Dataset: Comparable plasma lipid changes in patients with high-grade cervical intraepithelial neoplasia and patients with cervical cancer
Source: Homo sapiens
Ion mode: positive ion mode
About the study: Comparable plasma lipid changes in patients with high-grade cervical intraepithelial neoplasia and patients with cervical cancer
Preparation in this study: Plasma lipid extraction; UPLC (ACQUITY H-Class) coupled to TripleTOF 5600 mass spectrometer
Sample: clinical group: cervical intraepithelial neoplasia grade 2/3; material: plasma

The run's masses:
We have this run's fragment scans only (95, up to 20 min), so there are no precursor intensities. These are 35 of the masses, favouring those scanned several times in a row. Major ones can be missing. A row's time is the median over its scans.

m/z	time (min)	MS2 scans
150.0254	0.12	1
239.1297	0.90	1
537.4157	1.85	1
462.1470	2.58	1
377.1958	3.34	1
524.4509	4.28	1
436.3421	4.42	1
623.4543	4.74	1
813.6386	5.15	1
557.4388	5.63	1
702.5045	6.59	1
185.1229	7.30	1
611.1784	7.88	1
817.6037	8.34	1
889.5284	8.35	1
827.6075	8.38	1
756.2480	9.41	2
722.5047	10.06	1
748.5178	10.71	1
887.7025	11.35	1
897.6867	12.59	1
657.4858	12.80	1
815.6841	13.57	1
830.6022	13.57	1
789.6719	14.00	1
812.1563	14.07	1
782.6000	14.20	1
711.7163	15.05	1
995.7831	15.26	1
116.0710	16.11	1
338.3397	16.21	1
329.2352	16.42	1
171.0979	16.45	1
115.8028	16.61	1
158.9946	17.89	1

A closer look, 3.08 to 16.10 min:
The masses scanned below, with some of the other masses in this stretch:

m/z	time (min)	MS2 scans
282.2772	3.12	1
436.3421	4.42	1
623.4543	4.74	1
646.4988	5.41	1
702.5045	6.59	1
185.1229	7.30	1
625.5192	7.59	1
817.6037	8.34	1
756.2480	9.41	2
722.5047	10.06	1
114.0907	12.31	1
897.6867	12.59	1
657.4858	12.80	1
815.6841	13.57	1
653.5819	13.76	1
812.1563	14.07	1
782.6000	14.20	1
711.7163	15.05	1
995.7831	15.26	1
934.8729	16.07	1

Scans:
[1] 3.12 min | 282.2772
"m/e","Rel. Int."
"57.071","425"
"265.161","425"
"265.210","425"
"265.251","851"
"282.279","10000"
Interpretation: Ion formula probably C18H36NO+. A better scan would help confirm this.

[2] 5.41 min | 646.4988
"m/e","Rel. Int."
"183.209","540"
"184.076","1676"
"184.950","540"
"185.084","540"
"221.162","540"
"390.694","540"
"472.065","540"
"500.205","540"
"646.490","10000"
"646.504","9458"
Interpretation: Ion formula probably C35H70N2O6P+. What was isolated is the M+1 isotope of that ion.

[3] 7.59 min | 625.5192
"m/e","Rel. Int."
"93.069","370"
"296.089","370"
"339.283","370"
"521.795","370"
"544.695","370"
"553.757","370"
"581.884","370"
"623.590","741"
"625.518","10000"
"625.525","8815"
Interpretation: Likely inorganic or metal-containing ion. Confidence 0.65.

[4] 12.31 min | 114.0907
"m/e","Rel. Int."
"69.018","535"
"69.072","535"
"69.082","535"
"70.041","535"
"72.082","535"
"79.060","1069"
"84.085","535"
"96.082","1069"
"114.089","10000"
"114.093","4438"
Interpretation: Likely formula C6H11NO ([M+H]+, ion C6H12NO+).

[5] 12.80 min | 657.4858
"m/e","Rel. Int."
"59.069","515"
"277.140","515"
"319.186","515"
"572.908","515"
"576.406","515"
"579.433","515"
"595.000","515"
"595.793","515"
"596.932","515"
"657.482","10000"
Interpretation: Ion formula probably C39H70KO5+. Another ion of the same compound would help confirm this.

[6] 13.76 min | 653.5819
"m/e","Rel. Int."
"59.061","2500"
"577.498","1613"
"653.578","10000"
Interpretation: Ion formula probably C39H77N2O5+. Another ion of the same compound would help confirm this.

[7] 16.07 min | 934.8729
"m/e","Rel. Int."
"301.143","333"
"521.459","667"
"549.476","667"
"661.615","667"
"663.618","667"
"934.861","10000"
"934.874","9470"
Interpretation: Ion formula probably C59H116NO6+. Confidence 0.85. Likely class: Glycerolipids.
Assigned peaks: 521.459 C33H61O4+; 661.615 C43H81O4+; 934.874 C59H116NO6+ (precursor)

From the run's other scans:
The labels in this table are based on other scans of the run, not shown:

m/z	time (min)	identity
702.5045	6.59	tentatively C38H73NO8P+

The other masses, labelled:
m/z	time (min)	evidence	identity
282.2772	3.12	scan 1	tentatively C18H36NO+
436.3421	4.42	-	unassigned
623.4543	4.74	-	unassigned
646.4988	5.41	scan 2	perhaps an isotope peak of C35H70N2O6P+
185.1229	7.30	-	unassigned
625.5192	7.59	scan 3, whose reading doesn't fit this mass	unassigned
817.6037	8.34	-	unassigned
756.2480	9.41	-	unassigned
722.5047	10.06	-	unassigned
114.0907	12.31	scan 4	probably C6H11NO [M+H]+
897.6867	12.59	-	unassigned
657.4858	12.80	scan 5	tentatively C39H70KO5+
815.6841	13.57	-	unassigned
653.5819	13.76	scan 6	tentatively C39H77N2O5+
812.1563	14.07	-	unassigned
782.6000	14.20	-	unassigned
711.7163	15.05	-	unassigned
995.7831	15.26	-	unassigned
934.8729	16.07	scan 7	tentatively C59H116NO6+